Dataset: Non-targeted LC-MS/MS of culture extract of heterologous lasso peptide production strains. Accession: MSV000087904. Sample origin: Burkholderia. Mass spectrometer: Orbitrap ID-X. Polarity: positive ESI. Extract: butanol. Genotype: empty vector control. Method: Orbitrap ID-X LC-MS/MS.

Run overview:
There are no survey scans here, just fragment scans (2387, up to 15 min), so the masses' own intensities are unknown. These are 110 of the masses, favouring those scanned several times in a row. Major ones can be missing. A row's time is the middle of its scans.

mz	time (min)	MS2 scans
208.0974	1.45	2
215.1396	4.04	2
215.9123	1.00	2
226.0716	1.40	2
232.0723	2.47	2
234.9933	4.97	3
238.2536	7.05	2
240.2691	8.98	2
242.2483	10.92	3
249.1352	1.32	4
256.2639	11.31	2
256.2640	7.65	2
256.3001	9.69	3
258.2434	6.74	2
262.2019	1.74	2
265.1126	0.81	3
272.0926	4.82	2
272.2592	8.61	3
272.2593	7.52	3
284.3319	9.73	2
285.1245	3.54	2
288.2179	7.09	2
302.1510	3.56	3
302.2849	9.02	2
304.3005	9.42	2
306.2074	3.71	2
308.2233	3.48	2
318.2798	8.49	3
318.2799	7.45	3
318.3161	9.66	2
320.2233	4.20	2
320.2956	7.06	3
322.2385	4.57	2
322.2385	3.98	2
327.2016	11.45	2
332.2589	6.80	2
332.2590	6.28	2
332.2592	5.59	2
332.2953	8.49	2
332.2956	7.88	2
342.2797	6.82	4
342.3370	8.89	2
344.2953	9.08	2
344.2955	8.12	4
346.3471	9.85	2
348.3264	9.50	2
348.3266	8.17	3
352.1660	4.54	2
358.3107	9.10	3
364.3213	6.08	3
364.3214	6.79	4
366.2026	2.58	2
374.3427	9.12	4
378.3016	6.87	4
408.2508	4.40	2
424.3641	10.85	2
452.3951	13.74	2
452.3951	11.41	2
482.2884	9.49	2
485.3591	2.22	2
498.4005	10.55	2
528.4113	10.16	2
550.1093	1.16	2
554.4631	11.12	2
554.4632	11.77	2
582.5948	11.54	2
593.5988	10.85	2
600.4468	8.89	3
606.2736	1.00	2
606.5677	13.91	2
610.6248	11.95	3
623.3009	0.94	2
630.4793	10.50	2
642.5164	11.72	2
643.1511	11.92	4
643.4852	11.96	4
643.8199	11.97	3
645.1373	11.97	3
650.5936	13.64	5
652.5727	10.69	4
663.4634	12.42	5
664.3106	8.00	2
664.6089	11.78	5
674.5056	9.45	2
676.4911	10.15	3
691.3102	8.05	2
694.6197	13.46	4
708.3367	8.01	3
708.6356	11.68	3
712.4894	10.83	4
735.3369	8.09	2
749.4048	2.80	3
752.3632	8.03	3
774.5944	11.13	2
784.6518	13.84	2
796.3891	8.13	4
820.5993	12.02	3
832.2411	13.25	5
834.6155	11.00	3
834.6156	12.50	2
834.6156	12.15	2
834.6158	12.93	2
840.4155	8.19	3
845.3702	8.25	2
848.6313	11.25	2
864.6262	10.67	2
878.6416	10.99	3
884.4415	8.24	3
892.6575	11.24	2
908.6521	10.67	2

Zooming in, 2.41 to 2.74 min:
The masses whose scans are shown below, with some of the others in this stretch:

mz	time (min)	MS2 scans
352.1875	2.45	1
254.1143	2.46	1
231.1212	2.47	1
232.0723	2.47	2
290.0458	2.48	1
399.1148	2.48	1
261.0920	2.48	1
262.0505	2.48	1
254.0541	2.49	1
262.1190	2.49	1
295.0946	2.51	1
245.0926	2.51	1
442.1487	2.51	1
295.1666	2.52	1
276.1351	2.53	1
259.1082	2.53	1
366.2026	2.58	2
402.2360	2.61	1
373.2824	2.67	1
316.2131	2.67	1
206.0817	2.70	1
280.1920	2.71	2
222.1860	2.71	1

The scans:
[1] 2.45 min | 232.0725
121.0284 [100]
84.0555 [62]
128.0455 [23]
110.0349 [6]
Ion C11H10N3O3+, likely [M+H]+ of C11H9N3O3; structure open.
Annotated peaks:
- 84.0555: C3H6N3+
- 110.0349: C4H4N3O+
- 121.0284: C7H5O2+
- 128.0455: C4H6N3O2+

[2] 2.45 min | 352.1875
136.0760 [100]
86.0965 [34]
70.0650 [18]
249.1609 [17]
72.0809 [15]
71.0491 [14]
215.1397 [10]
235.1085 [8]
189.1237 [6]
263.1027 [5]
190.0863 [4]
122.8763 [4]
[M+H]+ of C17H25N3O5; a weak lead is Tyr-Leu-Gly, CC(C)CC(NC(=O)C(N)Cc1ccc(O)cc1)C(=O)NCC(=O)O or something close to it.
Annotated peaks:
- 70.0650: C4H8N+
- 71.0491: C4H7O+
- 72.0809: C4H10N+
- 86.0965: C5H12N+
- 136.0760: C8H10NO+
- 189.1237: C8H17N2O3+
- 190.0863: C11H12NO2+
- 215.1397: C10H19N2O3+
- 235.1085: C12H15N2O3+
- 263.1027: C13H15N2O4+
Candidates for C17H25N3O5 [M+H]+, with the chance of each:
- 0.40 Tyr-Leu-Gly, CC(C)CC(NC(=O)C(N)Cc1ccc(O)cc1)C(=O)NCC(=O)O
- 0.11 Tyr-Ile-Gly, CCC(C)C(NC(=O)C(N)Cc1ccc(O)cc1)C(=O)NCC(=O)O
- 0.49 something else

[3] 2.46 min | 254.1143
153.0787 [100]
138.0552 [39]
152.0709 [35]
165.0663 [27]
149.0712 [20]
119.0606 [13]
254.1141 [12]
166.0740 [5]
Ion formula C11H16N3O4+; adduct and structure open. Class: Pyridines and derivatives.
Annotated peaks:
- 119.0606: C7H7N2+
- 138.0552: C7H8NO2+
- 149.0712: C8H9N2O+
- 152.0709: C8H10NO2+
- 153.0787: C8H11NO2+•
- 165.0663: C8H9N2O2+
- 254.1141: precursor

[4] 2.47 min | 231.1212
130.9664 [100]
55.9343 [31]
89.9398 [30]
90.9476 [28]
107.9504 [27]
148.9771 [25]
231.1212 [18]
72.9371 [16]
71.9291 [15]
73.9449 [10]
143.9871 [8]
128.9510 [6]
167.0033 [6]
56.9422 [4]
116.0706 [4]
Best ion formula, uncertain: C10H16N4NaO+. Another ion of the same compound would help confirm this. Some main peaks are unassigned, so the spectrum may be mixed.

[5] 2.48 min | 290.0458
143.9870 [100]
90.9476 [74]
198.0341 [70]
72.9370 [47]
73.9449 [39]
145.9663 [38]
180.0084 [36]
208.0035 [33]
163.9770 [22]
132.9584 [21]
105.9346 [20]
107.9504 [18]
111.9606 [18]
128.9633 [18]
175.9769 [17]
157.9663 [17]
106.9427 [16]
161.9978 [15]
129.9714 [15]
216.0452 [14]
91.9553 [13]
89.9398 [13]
Likely inorganic or metal-containing ion.

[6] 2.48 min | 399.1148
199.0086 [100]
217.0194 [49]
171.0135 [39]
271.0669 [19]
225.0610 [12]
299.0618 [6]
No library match. Tentative formulas, best first: C15H27O8S2+, score 0.09.

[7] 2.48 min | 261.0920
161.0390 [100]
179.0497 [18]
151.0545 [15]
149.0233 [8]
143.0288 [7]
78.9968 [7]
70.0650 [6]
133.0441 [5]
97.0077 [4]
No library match. Tentative formulas, best first: C18H13O2+, score 0.45. Low-mass fragments fit 151.0545 C12H7+, 70.0650 C4H8N+.

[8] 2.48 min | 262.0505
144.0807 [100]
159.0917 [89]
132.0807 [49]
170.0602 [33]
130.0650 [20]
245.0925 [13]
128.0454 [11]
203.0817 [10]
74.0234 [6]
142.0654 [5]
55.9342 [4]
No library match. No confident formula. Low-mass fragments fit 74.0234 C2H4NO2+.

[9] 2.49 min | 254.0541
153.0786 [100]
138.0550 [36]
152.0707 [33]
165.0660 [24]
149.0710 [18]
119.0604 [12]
Elutes with scan 1, and together they fit one molecule, C11H9N3O3, as [M+H]+ there and [M+Na]+ here. That would make the ion C11H9N3NaO3+.

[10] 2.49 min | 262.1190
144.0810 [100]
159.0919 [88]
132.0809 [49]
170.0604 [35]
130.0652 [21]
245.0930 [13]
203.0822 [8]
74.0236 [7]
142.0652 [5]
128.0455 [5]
Neutral formula C13H15N3O3 ([M+H]+); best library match Trp-gly, SMILES NC(Cc1c[nH]c2ccccc12)C(=O)NCC(=O)O. No standard was run, so an isomer is possible.
Annotated peaks:
- 74.0236: C2H4NO2+
- 130.0652: C9H8N+ indolylmethyl (quinolinium)
- 132.0809: C9H10N+
- 142.0652: C10H8N+
- 144.0810: C10H10N+
- 159.0919: C10H11N2+ tryptophan immonium
- 170.0604: C11H8NO+
- 203.0822: C11H11N2O2+

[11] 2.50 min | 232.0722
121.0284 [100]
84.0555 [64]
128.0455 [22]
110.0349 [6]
Ion C11H10N3O3+, likely [M+H]+ of C11H9N3O3; structure open.
Annotated peaks:
- 84.0555: C3H6N3+
- 110.0349: C4H4N3O+
- 121.0284: C7H5O2+
- 128.0455: C4H6N3O2+

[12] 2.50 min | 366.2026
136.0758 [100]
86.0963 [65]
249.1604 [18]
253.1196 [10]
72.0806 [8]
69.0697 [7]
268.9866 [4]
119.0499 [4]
[M+H]+ of C18H27N3O5; a weak lead is Tyr-Leu-Ala, CC(C)CC(NC(=O)C(N)Cc1ccc(O)cc1)C(=O)NC(C)C(=O)O or something close to it.
Annotated peaks:
- 69.0697: C5H9+
- 72.0806: C4H10N+
- 86.0963: C5H12N+
- 119.0499: C8H7O+
- 136.0758: C8H10NO+
- 249.1604: C14H21N2O2+
Candidates for C18H27N3O5 [M+H]+, with the chance of each:
- 0.08 Tyr-Leu-Ala, CC(C)CC(NC(=O)C(N)Cc1ccc(O)cc1)C(=O)NC(C)C(=O)O
- 0.03 Tyr-Ile-Ala, CCC(C)C(NC(=O)C(N)Cc1ccc(O)cc1)C(=O)NC(C)C(=O)O
- 0.89 something else

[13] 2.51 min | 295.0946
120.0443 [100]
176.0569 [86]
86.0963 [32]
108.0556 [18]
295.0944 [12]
Ion formula C14H11N6O2+; adduct and structure open.
Annotated peaks:
- 108.0556: C5H6N3+
- 120.0443: C7H6NO+
- 176.0569: C7H6N5O+
- 295.0944: precursor

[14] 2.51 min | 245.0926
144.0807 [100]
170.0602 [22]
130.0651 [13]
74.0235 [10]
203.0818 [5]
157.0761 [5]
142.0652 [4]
Appears at about the same time as scan 10, and the two masses fit one molecule, C13H15N3O3, as [M+H]+ there and [M+H-NH3]+ here. That would make the ion C13H13N2O3+.
Annotated peaks:
- 74.0235: C2H4NO2+
- 130.0651: C9H8N+
- 142.0652: C10H8N+
- 144.0807: C10H10N+
- 157.0761: C10H9N2+
- 170.0602: C11H8NO+
- 203.0818: C11H11N2O2+

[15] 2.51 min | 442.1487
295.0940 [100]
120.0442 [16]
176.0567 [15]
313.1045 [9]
folic acid, Nc1nc(=O)c2nc(CNc3ccc(C(=O)NC(CCC(=O)O)C(=O)O)cc3)cnc2[nH]1; C19H19N7O6, [M+H]+. No standard was run. Class: Carboxylic acids and derivatives.
Annotated peaks:
- 120.0442: C7H6NO+
- 176.0567: C7H6N5O+
- 295.0940: C14H11N6O2+
- 313.1045: C14H13N6O3+
Candidates for C19H19N7O6 [M+H]+, with the chance of each:
- 0.98 folic acid, Nc1nc(=O)c2nc(CNc3ccc(C(=O)NC(CCC(=O)O)C(=O)O)cc3)cnc2[nH]1
- 0.02 something else

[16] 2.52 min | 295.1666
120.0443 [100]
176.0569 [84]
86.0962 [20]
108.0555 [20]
[M+H]+ of C15H22N2O4; a weak lead is H-Leu-Tyr-OH, CC(C)CC(N)C(=O)NC(Cc1ccc(O)cc1)C(=O)O or something close to it. A better scan would help confirm this.
Annotated peaks:
- 86.0962: C5H12N+
- 120.0443: C7H6NO+
Candidates for C15H22N2O4 [M+H]+, with the chance of each:
- 0.47 H-Leu-Tyr-OH, CC(C)CC(N)C(=O)NC(Cc1ccc(O)cc1)C(=O)O
- 0.08 Ile-Tyr, CCC(C)C(N)C(=O)NC(Cc1ccc(O)cc1)C(=O)O
- 0.45 something else

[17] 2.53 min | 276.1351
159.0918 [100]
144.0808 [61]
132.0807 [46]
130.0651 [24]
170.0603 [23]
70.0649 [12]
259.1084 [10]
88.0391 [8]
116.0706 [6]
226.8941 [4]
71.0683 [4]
[M+H]+ of C14H17N3O3; a weak lead is tryptophylalanine, CC(NC(=O)C(N)Cc1c[nH]c2ccccc12)C(=O)O or something close to it.
Annotated peaks:
- 70.0649: C4H8N+
- 88.0391: C3H6NO2+
- 116.0706: C5H10NO2+
- 130.0651: C9H8N+
- 132.0807: C9H10N+
- 144.0808: C10H10N+
- 159.0918: C10H11N2+
- 170.0603: C11H8NO+
- 259.1084: C14H15N2O3+

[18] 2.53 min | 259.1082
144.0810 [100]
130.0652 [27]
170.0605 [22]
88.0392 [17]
Appears at about the same time as scan 17, and together they fit one molecule, C14H17N3O3, as [M+H]+ there and [M+H-NH3]+ here. That would make the ion C14H15N2O3+.
Annotated peaks:
- 88.0392: C3H6NO2+
- 130.0652: C9H8N+
- 144.0810: C10H10N+
- 170.0605: C11H8NO+

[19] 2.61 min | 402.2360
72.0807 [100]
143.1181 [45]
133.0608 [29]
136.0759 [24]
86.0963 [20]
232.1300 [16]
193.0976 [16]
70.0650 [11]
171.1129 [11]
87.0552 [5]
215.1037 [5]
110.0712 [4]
Ion C17H32N5O6+, likely [M+H]+ of C17H31N5O6; structure open. Class: Polypeptides.
Annotated peaks:
- 70.0650: C4H8N+
- 72.0807: C4H10N+
- 86.0963: C5H12N+
- 87.0552: C3H7N2O+
- 110.0712: C5H8N3+
- 133.0608: C4H9N2O3+
- 136.0759: C8H10NO+
- 143.1181: C7H15N2O+
- 171.1129: C8H15N2O2+
- 193.0976: C10H13N2O2+
Candidates for C17H31N5O6 [M+H]+, with the chance of each:
- 0.10 CCC(C)C(N)C(=O)NCC(=O)NC(C(=O)NC(CC(N)=O)C(=O)O)C(C)C (in silico)
- 0.06 CC(C)CC(N)C(=O)NCC(=O)NC(C(=O)NC(CC(N)=O)C(=O)O)C(C)C (in silico)
- 0.84 something else

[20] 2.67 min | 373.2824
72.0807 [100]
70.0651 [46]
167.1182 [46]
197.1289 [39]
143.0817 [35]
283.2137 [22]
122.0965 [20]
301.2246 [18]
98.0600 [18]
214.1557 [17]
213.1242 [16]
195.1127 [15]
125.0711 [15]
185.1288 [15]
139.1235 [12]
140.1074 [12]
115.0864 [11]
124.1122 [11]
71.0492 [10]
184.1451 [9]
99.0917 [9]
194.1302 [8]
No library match. No confident formula. Low-mass fragments fit 167.1182 C9H15N2O+, 143.0817 C6H11N2O2+, 140.1074 C8H14NO+, 139.1235 C8H15N2+, 125.0711 C6H9N2O+, 124.1122 C8H14N+, 122.0965 C8H12N+, 115.0864 C5H11N2O+, 99.0917 C5H11N2+, 98.0600 C5H8NO+, 72.0807 C4H10N+, 71.0492 C4H7O+, 70.0651 C4H8N+. Possible markers: 70.0651 (proline immonium).

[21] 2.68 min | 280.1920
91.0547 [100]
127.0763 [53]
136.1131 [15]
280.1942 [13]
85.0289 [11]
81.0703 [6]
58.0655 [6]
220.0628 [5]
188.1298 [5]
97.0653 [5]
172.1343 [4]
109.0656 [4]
Best ion formula, uncertain: C16H26NO3+. A better scan would help confirm this.
Annotated peaks:
- 58.0655: C3H8N+
- 81.0703: C6H9+
- 85.0289: C4H5O2+
- 91.0547: C7H7+
- 97.0653: C6H9O+
- 109.0656: C7H9O+
- 127.0763: C7H11O2+

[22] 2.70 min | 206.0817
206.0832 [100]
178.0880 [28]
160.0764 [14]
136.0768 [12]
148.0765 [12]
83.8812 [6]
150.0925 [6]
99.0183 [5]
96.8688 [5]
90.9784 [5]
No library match. No confident formula. Losses from the precursor: CH2O2 to 160.0764.

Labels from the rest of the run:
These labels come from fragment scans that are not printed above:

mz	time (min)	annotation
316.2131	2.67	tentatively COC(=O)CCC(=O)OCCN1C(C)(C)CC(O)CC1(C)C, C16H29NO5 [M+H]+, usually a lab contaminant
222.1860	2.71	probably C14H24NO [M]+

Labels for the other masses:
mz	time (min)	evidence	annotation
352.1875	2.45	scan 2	tentatively Tyr-Leu-Gly or an isomer, C17H25N3O5 [M+H]+
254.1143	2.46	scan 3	C11H16N3O4+
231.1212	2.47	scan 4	tentatively C10H16N4NaO+ (the spectrum may be mixed)
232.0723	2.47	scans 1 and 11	probably C11H9N3O3 [M+H]+
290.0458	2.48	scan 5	probably an inorganic or metal-containing ion
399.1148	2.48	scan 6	no label
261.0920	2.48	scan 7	no label
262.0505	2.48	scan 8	no label
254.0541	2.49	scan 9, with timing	probably [M+Na]+ of the molecule that gives 232.0723 (C11H9N3O3)
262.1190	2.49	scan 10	putatively Trp-gly, C13H15N3O3 [M+H]+
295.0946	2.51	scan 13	C14H11N6O2+
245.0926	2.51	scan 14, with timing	probably [M+H-NH3]+ of the molecule that gives 262.1190 (putatively Trp-gly)
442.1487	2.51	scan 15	folic acid, C19H19N7O6 [M+H]+
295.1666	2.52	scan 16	tentatively H-Leu-Tyr-OH or an isomer, C15H22N2O4 [M+H]+
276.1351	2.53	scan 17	tentatively tryptophylalanine or an isomer, C14H17N3O3 [M+H]+
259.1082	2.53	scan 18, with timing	probably [M+H-NH3]+ of the molecule that gives 276.1351 (tentatively tryptophylalanine or an isomer)
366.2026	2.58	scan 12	tentatively Tyr-Leu-Ala or an isomer, C18H27N3O5 [M+H]+
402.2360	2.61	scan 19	probably C17H31N5O6 [M+H]+
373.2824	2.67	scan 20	no label
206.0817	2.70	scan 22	no label
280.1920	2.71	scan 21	tentatively C16H26NO3+

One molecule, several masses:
- At 2.47 min, 2 masses probably come from one molecule, C11H9N3O3: 232.0723 [M+H]+ and 254.0541 [M+Na]+.
- At 2.49 min, 2 masses probably come from one molecule, putatively Trp-gly (C13H15N3O3): 262.1190 [M+H]+ and 245.0926 [M+H-NH3]+.
- At 2.53 min, 2 masses probably come from one molecule, tentatively tryptophylalanine or an isomer (C14H17N3O3): 276.1351 [M+H]+ and 259.1082 [M+H-NH3]+.